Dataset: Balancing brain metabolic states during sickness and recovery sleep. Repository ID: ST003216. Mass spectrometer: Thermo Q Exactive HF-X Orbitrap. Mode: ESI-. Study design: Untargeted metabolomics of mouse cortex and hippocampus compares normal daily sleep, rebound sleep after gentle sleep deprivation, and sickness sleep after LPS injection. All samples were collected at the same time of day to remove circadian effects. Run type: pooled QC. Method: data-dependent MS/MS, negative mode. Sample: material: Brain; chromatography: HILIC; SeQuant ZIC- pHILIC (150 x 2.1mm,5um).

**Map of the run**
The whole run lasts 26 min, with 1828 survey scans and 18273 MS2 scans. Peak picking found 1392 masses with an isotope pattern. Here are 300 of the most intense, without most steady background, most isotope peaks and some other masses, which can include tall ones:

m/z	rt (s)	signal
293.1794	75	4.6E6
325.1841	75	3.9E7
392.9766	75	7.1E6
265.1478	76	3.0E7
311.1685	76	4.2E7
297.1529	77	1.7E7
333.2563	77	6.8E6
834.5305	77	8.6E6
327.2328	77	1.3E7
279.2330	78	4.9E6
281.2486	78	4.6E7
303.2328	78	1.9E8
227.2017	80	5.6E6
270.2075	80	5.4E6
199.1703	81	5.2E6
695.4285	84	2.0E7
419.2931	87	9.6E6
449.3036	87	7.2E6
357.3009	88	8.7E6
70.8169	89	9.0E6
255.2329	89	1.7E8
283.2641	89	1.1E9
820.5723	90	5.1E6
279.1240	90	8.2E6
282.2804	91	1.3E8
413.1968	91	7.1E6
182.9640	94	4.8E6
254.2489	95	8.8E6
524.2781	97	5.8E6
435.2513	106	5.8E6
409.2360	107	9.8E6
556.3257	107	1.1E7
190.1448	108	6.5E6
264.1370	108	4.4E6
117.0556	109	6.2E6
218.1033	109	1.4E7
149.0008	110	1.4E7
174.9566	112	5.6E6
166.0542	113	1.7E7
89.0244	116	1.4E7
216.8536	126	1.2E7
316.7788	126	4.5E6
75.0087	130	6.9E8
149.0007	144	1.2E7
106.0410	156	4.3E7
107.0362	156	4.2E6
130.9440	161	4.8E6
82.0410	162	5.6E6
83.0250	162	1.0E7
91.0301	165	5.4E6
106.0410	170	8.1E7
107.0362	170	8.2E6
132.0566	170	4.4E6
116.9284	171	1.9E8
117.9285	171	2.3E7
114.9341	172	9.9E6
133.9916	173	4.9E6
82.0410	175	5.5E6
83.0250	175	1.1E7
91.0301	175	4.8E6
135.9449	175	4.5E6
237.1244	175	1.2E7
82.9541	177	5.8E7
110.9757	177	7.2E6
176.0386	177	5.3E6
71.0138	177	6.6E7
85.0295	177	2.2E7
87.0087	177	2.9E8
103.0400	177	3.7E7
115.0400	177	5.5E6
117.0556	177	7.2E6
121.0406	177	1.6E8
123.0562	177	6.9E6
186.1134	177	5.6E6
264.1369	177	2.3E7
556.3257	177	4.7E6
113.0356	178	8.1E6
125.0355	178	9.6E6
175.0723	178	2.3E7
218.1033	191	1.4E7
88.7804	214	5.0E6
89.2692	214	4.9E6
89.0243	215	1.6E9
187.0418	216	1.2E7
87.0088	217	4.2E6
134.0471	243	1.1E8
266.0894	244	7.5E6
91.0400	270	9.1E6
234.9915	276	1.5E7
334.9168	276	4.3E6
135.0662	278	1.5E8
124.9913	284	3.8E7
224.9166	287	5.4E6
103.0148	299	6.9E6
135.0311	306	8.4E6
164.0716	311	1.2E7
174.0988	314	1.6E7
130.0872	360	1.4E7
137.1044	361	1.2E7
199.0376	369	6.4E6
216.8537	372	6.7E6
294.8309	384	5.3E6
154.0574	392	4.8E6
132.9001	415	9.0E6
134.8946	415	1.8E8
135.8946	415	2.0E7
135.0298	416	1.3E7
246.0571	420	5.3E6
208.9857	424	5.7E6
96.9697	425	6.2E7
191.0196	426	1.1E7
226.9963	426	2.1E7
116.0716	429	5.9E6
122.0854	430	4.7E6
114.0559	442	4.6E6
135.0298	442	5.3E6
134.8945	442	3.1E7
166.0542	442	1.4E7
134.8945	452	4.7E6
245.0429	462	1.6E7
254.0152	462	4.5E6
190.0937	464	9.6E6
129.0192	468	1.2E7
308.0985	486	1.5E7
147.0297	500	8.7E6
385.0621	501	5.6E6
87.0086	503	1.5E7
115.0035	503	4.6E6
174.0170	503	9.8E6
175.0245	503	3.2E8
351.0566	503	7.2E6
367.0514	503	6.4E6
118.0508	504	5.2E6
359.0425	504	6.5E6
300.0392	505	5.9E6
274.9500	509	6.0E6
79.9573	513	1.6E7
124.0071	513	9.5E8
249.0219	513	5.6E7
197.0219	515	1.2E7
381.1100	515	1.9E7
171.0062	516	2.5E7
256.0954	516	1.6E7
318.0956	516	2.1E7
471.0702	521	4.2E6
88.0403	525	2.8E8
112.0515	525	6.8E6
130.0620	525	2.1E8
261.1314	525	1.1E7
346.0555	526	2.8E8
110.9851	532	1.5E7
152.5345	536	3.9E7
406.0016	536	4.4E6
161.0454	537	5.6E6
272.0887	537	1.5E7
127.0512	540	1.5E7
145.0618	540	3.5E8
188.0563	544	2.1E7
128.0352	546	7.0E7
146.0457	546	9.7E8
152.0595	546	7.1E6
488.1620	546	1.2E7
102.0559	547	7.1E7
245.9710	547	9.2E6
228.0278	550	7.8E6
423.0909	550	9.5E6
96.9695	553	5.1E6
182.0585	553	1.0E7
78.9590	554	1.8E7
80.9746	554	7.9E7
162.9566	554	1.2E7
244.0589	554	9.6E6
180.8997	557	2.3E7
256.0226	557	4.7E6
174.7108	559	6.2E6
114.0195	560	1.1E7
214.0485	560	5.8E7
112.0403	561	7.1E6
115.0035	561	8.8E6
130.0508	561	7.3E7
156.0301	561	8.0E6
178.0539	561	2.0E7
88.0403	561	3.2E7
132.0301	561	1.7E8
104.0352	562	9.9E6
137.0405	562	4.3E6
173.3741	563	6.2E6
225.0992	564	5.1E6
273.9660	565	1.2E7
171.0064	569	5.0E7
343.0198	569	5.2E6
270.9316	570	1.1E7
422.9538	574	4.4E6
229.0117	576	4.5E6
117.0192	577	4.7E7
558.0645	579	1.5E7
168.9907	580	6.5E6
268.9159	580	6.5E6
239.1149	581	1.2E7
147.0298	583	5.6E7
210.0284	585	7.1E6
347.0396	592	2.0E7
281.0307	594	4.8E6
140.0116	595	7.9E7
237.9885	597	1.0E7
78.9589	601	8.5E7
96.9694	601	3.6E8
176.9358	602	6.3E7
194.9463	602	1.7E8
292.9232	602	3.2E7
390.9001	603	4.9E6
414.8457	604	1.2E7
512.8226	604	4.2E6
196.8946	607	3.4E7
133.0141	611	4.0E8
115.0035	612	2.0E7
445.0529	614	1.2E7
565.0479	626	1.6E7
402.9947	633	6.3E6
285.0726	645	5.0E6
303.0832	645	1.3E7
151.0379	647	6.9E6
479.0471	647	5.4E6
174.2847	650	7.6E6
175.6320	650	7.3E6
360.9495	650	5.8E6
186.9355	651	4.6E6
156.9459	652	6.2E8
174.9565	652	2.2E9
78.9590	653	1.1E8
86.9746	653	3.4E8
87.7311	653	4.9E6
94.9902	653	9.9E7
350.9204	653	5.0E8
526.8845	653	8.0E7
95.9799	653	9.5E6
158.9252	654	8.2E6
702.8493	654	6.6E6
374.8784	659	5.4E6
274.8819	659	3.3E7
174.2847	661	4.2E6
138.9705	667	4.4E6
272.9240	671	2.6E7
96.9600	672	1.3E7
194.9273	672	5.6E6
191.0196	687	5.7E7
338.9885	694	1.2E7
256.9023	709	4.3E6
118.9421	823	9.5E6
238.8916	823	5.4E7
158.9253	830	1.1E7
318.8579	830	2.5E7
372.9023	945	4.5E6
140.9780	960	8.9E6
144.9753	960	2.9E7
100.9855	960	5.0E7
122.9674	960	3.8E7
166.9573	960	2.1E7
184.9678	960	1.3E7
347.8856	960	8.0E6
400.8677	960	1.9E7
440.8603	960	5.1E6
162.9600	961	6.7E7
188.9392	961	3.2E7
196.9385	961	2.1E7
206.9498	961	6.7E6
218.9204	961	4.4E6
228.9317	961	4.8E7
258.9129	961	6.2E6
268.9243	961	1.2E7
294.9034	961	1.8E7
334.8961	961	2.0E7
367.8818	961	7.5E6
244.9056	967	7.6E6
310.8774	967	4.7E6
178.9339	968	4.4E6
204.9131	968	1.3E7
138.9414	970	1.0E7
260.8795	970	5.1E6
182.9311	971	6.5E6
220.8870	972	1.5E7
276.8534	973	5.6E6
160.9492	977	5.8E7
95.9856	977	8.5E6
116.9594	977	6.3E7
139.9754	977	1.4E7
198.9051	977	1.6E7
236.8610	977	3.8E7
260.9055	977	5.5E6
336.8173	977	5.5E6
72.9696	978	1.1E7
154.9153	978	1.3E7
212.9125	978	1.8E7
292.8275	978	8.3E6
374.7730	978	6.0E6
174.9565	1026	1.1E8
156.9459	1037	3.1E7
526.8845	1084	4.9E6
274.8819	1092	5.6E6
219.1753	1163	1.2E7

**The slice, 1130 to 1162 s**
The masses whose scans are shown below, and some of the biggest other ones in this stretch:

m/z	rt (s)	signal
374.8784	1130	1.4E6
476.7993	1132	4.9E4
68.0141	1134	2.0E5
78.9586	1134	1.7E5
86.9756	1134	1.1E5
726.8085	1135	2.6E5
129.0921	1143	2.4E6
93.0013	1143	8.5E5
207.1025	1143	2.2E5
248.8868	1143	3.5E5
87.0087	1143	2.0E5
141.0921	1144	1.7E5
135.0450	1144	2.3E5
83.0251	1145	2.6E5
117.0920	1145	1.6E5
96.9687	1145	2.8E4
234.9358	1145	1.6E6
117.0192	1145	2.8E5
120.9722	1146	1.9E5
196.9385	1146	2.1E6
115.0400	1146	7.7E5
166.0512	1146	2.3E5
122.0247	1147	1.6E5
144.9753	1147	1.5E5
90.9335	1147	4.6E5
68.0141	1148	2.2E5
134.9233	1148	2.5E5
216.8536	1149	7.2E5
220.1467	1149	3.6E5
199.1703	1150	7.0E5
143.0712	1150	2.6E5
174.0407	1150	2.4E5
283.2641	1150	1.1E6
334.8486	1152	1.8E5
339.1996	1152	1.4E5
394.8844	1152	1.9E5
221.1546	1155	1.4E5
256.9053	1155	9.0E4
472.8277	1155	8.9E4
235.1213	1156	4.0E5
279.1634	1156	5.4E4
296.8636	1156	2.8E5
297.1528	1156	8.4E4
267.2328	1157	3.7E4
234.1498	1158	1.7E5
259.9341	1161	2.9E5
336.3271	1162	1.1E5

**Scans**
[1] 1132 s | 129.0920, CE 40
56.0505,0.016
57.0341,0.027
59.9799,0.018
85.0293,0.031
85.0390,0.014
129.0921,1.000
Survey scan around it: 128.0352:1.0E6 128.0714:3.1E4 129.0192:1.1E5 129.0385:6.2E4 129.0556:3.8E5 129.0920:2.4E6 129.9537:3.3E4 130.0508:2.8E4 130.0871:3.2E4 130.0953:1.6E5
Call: Ion C7H13O2-, likely [M-H]- of C7H14O2; structure open. (p = 0.76).
Fragment ions:
57.0341 C3H5O- loss of C4H8O
85.0293 C4H5O2- loss of C3H8
129.0921 C7H13O2- precursor

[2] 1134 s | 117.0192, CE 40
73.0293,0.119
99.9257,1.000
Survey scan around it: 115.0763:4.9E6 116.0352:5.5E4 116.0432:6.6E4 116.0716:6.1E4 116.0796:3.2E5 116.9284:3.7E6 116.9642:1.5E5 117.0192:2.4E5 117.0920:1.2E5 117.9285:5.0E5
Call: Ion formula C4H5O4-; adduct and structure open. The spectrum may be mixed.

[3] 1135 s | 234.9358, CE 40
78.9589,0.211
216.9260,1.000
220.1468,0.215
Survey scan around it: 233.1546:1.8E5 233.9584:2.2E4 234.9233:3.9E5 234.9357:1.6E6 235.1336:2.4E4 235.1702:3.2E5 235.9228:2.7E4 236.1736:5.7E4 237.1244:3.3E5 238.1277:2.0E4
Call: Reads as inorganic or metal-containing ion. (p = 0.80)

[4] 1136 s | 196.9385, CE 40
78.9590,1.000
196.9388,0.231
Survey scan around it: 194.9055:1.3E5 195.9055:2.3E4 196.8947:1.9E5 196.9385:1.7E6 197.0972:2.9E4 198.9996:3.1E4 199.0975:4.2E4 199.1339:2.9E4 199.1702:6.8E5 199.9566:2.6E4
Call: Likely Medronic acid, O=P(O)(O)CP(=O)(O)O (CH6O6P2, [M+Na-2H]-). Another ion of the same compound would help confirm this. (p = 0.76).
Fragment ions:
78.9590 O3P- metaphosphate
196.9388 CH4NaO6P2- precursor

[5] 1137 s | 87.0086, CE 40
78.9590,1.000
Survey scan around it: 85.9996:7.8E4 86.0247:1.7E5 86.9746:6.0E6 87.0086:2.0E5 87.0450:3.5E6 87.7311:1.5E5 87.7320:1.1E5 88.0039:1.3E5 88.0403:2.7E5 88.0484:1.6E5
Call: Best ion formula, uncertain: C3H3O3-. Possibly formed in the source. Some main peaks are unassigned, so the spectrum may be mixed. The spectrum may be mixed.

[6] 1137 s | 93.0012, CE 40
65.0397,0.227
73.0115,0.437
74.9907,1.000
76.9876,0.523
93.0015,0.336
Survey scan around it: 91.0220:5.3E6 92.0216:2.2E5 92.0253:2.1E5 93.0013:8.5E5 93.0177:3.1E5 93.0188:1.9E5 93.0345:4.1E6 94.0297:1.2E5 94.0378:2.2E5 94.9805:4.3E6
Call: Best ion formula, uncertain: C2H5O2S-. Another ion of the same compound would help confirm this. The spectrum may be mixed.

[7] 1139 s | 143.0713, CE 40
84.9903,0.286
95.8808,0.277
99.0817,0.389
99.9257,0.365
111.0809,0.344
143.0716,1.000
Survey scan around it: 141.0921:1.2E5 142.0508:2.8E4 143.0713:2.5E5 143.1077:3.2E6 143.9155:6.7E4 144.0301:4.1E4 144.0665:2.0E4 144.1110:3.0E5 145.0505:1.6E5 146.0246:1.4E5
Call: Ion formula C7H11O3-; adduct and structure open. The spectrum may be mixed.

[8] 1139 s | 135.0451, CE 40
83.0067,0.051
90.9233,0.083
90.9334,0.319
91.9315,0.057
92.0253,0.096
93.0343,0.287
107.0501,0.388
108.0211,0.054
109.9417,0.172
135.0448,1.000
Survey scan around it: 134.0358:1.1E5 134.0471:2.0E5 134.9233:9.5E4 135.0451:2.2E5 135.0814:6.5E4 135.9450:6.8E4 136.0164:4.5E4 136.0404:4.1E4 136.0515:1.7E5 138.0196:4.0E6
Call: Ion C8H7O2-, likely [M-H]- of C8H8O2; structure open.

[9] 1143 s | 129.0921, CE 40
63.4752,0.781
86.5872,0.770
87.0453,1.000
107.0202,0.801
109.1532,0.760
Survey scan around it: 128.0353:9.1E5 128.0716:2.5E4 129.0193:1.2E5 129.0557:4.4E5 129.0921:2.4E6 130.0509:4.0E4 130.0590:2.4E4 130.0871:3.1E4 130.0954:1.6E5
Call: Ion formula C7H13O2-; adduct and structure open. A better scan would help confirm this. Some main peaks are unassigned, so the spectrum may be mixed.

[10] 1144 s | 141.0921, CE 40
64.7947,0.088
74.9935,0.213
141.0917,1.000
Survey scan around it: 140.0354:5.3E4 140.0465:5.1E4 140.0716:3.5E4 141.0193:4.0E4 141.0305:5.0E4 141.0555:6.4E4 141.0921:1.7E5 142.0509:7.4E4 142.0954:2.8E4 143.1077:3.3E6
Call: Ion formula C8H13O2-; adduct and structure open. Possibly formed in the source. The spectrum may be mixed.

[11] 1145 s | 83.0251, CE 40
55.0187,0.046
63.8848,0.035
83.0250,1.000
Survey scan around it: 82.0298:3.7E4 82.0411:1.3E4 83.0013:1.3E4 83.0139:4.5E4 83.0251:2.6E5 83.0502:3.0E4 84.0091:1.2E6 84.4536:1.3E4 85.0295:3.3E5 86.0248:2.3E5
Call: Ion formula C3H3N2O-; adduct and structure open. A better scan would help confirm this.

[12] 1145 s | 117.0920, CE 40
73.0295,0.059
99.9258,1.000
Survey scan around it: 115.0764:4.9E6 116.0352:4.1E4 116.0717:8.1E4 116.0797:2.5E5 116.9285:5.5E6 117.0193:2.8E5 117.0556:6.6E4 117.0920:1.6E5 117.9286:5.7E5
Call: Best ion formula, uncertain: C6H13O2-. The spectrum may be mixed.

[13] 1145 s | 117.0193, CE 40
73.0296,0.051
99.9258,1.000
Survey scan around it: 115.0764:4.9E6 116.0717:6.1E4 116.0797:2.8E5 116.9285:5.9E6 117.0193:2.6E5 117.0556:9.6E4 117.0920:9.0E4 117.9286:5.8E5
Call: Ion formula C4H5O4-; adduct and structure open. The spectrum may be mixed.

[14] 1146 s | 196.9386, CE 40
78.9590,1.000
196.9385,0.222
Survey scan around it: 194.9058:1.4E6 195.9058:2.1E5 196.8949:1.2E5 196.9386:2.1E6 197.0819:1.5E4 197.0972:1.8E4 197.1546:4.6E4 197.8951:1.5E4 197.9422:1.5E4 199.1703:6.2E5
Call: Likely Medronic acid, O=P(O)(O)CP(=O)(O)O (CH6O6P2, [M+Na-2H]-). Another ion of the same compound would help confirm this. (p = 0.76).
Fragment ions:
78.9590 O3P- metaphosphate
196.9385 CH4NaO6P2- precursor

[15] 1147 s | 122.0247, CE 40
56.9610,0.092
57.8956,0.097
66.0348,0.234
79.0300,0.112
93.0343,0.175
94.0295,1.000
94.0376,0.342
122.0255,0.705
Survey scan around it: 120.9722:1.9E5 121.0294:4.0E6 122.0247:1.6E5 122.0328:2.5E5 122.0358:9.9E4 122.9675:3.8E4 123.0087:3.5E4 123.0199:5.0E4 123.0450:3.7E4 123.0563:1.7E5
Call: Mass differences fit CO to 94.0295. The spectrum may be mixed.

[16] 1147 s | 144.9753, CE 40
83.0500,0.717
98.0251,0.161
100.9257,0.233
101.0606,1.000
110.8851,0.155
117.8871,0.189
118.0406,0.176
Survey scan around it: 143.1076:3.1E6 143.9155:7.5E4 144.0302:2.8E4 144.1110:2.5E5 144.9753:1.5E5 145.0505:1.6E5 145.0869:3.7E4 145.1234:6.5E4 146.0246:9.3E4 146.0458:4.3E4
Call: No confident match or formula. The spectrum may be mixed.

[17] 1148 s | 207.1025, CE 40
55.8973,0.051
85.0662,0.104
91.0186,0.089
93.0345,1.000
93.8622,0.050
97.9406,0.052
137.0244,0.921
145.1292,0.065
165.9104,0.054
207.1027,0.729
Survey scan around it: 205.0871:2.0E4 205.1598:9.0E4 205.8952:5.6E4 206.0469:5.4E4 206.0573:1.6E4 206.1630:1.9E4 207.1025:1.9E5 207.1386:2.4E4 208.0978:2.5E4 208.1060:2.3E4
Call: Ion C12H15O3-, likely [M-H]- of C12H16O3; structure open. (p = 0.99). Class: Benzene and substituted derivatives.
Candidates for C12H16O3 [M-H]-, with the chance of each:
Isoamyl salicylate, CC(C)CCOC(=O)c1ccccc1O, p=35%
Amyl salicylate, CCCCCOC(=O)c1ccccc1O, p=21%
2-methylbutyl 2-hydroxybenzoate, CCC(C)COC(=O)c1ccccc1O, p=4%
something else, p=40%
Fragment ions:
85.0662 C5H9O- loss of C7H6O2
93.0345 C6H5O- loss of C6H10O2
137.0244 C7H5O3- loss of C5H10
207.1027 C12H15O3- precursor

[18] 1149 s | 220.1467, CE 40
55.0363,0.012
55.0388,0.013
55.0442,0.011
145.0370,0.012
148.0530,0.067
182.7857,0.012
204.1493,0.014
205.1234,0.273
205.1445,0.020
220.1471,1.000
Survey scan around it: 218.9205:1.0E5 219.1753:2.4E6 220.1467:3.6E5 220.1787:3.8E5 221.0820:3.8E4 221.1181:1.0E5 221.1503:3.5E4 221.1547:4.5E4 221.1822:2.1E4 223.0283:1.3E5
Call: Tentative formulas, best first: C10H23NO2P- 0.09. The spectrum may be mixed.

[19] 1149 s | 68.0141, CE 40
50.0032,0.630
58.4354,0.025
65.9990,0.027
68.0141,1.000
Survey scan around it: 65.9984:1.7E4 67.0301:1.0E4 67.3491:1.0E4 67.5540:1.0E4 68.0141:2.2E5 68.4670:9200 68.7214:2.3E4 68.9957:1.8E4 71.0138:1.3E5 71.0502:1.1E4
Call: Ion C3H2NO-, likely [M-H]- of C3H3NO; structure open. (p = 0.92).
Fragment ions:
50.0032 C3N- loss of H2O
68.0141 C3H2NO- precursor

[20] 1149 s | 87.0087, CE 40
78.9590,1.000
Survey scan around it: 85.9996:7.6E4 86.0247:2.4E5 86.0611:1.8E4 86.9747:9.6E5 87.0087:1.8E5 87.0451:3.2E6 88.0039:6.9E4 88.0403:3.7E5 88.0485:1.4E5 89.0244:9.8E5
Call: Best ion formula, uncertain: C3H3O3-. A better scan would help confirm this. Some main peaks are unassigned, so the spectrum may be mixed. The spectrum may be mixed.

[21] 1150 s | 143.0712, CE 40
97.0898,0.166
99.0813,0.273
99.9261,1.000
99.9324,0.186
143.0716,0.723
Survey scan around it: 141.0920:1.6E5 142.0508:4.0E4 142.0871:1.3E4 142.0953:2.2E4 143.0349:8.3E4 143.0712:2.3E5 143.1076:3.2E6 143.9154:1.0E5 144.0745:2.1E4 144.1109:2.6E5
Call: Ion formula C7H11O3-; adduct and structure open. The spectrum may be mixed.

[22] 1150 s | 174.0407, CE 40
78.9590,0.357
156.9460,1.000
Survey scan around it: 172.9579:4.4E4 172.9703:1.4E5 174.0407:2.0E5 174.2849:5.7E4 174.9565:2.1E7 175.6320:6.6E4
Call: Best ion formula, uncertain: C6H8NO5-. Some main peaks are unassigned, so the spectrum may be mixed.

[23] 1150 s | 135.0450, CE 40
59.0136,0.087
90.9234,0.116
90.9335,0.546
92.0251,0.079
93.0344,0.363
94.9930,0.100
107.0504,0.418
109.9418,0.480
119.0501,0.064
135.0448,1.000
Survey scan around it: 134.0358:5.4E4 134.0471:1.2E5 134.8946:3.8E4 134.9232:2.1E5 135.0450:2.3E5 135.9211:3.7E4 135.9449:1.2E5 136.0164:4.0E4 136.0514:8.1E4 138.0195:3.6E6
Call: Ion C8H7O2-, likely [M-H]- of C8H8O2; structure open. The spectrum may be mixed.

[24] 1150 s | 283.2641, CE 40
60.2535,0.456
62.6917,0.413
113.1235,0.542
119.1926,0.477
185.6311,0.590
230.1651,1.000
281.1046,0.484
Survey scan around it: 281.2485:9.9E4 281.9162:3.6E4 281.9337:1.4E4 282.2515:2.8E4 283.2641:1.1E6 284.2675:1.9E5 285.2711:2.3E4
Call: Ion formula C18H35O2-; adduct and structure open. Some main peaks are unassigned, so the spectrum may be mixed.

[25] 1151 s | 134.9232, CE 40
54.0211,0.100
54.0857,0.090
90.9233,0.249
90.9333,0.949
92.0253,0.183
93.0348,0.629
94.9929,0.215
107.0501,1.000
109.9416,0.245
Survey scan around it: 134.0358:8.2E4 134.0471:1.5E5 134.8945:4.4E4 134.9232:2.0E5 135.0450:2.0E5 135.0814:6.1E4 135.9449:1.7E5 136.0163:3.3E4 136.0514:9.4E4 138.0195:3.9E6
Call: Mass differences fit CO2 to 90.9333. The spectrum may be mixed.

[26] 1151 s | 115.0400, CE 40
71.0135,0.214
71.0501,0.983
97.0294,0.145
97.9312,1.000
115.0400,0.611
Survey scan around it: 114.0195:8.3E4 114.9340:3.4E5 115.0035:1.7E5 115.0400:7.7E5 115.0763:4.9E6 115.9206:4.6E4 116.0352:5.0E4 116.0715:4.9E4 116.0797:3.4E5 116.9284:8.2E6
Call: Ion C5H7O3-, likely [M-H]- of C5H8O3; structure open. (p = 0.97) The spectrum may be mixed.
Candidates for C5H8O3 [M-H]-, with the chance of each:
5-oxopentanoate, O=CCCCC(=O)O, p=15%
4-hydroxypent-2-enoic acid, CC(O)C=CC(=O)O, p=7%
3-hydroxypent-3-enoic acid, CC=C(O)CC(=O)O, p=7%
something else, p=71%
Fragment ions:
71.0135 C3H3O2- loss of C2H4O
71.0501 C4H7O- loss of CO2
97.0294 C5H5O2- loss of H2O
115.0400 C5H7O3- precursor

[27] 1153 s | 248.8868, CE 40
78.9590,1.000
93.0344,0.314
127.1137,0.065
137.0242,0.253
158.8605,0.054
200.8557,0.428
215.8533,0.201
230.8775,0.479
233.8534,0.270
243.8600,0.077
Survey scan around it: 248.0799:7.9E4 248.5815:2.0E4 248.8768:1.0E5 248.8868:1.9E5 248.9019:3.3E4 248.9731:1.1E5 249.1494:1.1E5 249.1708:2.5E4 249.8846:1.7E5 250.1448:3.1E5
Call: Reads as inorganic or metal-containing ion. (p = 0.80) The spectrum may be mixed.

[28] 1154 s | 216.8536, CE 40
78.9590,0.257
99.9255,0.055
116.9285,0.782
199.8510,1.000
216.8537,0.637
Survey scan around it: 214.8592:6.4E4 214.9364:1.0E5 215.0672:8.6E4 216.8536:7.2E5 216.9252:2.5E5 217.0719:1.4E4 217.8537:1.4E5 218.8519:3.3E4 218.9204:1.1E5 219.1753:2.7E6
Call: Reads as inorganic or metal-containing ion. (p = 0.80)

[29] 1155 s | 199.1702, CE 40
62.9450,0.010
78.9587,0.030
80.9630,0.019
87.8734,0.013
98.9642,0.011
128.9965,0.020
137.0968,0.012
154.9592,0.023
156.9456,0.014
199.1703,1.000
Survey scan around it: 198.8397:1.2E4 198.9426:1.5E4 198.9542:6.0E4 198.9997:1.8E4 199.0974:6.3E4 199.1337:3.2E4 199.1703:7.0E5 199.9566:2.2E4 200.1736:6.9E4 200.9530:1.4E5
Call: Ion C12H23O2-, likely [M-H]- of C12H24O2; structure open.

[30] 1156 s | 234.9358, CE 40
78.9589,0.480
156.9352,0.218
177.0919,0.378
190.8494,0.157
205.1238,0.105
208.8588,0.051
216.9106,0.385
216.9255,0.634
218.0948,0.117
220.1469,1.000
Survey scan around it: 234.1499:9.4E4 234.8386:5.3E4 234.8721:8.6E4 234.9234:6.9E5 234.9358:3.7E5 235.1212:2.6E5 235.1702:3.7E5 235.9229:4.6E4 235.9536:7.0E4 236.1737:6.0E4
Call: Reads as inorganic or metal-containing ion. (p = 0.80) The spectrum may be mixed.

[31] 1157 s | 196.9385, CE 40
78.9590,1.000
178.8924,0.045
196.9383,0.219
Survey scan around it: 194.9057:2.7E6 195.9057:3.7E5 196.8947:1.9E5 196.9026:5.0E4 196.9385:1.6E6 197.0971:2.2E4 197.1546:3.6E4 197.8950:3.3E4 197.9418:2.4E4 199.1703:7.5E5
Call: Likely Medronic acid, O=P(O)(O)CP(=O)(O)O (CH6O6P2, [M+Na-2H]-). (p = 0.76). Class: Organic phosphonic acids and derivatives. Another ion of the same compound would help confirm this.
Fragment ions:
78.9590 O3P- metaphosphate
196.9383 CH4NaO6P2- precursor

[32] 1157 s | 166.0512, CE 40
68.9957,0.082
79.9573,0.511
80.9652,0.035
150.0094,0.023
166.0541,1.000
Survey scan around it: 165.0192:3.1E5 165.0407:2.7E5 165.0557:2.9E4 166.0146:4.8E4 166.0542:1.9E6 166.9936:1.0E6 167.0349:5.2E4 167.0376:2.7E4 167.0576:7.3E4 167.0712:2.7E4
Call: Ion C5H12NO3S-, likely [M-H]- of C5H13NO3S; structure open. (p = 0.82).
Candidates for C5H13NO3S [M-H]-, with the chance of each:
5-aminopentane-1-sulfonic acid, NCCCCCS(=O)(=O)O, p=5%
2-(propylamino)ethanesulfonic acid, CCCNCCS(=O)(=O)O, p=5%
2-methyl-1-(methylamino)propane-1-sulfonic acid, CNC(C(C)C)S(=O)(=O)O, p=4%
3-amino-2-methylbutane-2-sulfonic acid, CC(N)C(C)(C)S(=O)(=O)O, p=4%
something else, p=82%
Fragment ions:
80.9652 HO3S- loss of C5H11N
166.0541 C5H12NO3S- precursor

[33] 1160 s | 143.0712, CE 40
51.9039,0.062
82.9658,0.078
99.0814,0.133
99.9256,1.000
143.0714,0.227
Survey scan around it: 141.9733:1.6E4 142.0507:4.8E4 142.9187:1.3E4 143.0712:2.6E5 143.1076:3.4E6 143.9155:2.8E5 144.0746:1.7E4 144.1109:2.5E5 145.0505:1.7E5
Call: Best ion formula, uncertain: C7H11O3-. The spectrum may be mixed.

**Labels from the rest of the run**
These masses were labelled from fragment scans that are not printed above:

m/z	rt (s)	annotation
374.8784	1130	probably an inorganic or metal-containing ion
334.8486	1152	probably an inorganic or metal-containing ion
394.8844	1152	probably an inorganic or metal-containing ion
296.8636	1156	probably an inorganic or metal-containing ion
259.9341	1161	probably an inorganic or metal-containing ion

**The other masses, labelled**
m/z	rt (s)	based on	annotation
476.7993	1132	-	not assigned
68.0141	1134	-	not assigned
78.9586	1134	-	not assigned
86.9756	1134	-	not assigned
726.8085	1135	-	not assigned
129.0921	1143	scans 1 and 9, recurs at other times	probably C7H14O2 [M-H]- (perhaps background, or a peak's tail)
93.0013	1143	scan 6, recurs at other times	tentatively C2H5O2S- (the spectrum may be mixed) (perhaps background, or a peak's tail)
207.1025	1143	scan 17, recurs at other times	probably C12H16O3 [M-H]- (perhaps background, or a peak's tail)
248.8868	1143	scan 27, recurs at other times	probably an inorganic or metal-containing ion (perhaps background, or a peak's tail)
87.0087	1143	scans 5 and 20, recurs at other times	tentatively C3H3O3- (the spectrum may be mixed) (perhaps background, or a peak's tail)
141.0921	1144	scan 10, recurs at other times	probably C8H13O2- (the spectrum may be mixed) (perhaps background, or a peak's tail)
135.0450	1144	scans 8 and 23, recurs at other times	probably C8H8O2 [M-H]- (perhaps background, or a peak's tail)
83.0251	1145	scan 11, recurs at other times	probably C3H3N2O- (perhaps background, or a peak's tail)
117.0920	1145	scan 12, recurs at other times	tentatively C6H13O2- (the spectrum may be mixed) (perhaps background, or a peak's tail)
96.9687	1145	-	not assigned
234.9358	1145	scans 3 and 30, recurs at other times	probably an inorganic or metal-containing ion (perhaps background, or a peak's tail)
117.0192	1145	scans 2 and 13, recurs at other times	probably C4H5O4- (the spectrum may be mixed) (perhaps background, or a peak's tail)
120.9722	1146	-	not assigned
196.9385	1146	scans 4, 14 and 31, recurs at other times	likely Medronic acid, CH6O6P2 [M+Na-2H]- (perhaps background, or a peak's tail)
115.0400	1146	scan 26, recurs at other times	probably C5H8O3 [M-H]- (the spectrum may be mixed) (perhaps background, or a peak's tail)
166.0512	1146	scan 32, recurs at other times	probably C5H13NO3S [M-H]- (perhaps background, or a peak's tail)
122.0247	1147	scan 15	not assigned
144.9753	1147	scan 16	not assigned
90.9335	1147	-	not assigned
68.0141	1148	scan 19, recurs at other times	probably C3H3NO [M-H]- (perhaps background, or a peak's tail)
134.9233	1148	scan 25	not assigned
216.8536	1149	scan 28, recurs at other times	probably an inorganic or metal-containing ion (perhaps background, or a peak's tail)
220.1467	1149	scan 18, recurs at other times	not assigned (perhaps background, or a peak's tail)
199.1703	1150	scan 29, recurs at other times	probably C12H24O2 [M-H]- (perhaps background, or a peak's tail)
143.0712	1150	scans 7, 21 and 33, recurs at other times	probably C7H11O3- (the spectrum may be mixed) (perhaps background, or a peak's tail)
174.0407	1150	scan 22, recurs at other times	tentatively C6H8NO5- (the spectrum may be mixed) (perhaps background, or a peak's tail)
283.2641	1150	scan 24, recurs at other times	probably C18H35O2- (the spectrum may be mixed) (perhaps background, or a peak's tail)
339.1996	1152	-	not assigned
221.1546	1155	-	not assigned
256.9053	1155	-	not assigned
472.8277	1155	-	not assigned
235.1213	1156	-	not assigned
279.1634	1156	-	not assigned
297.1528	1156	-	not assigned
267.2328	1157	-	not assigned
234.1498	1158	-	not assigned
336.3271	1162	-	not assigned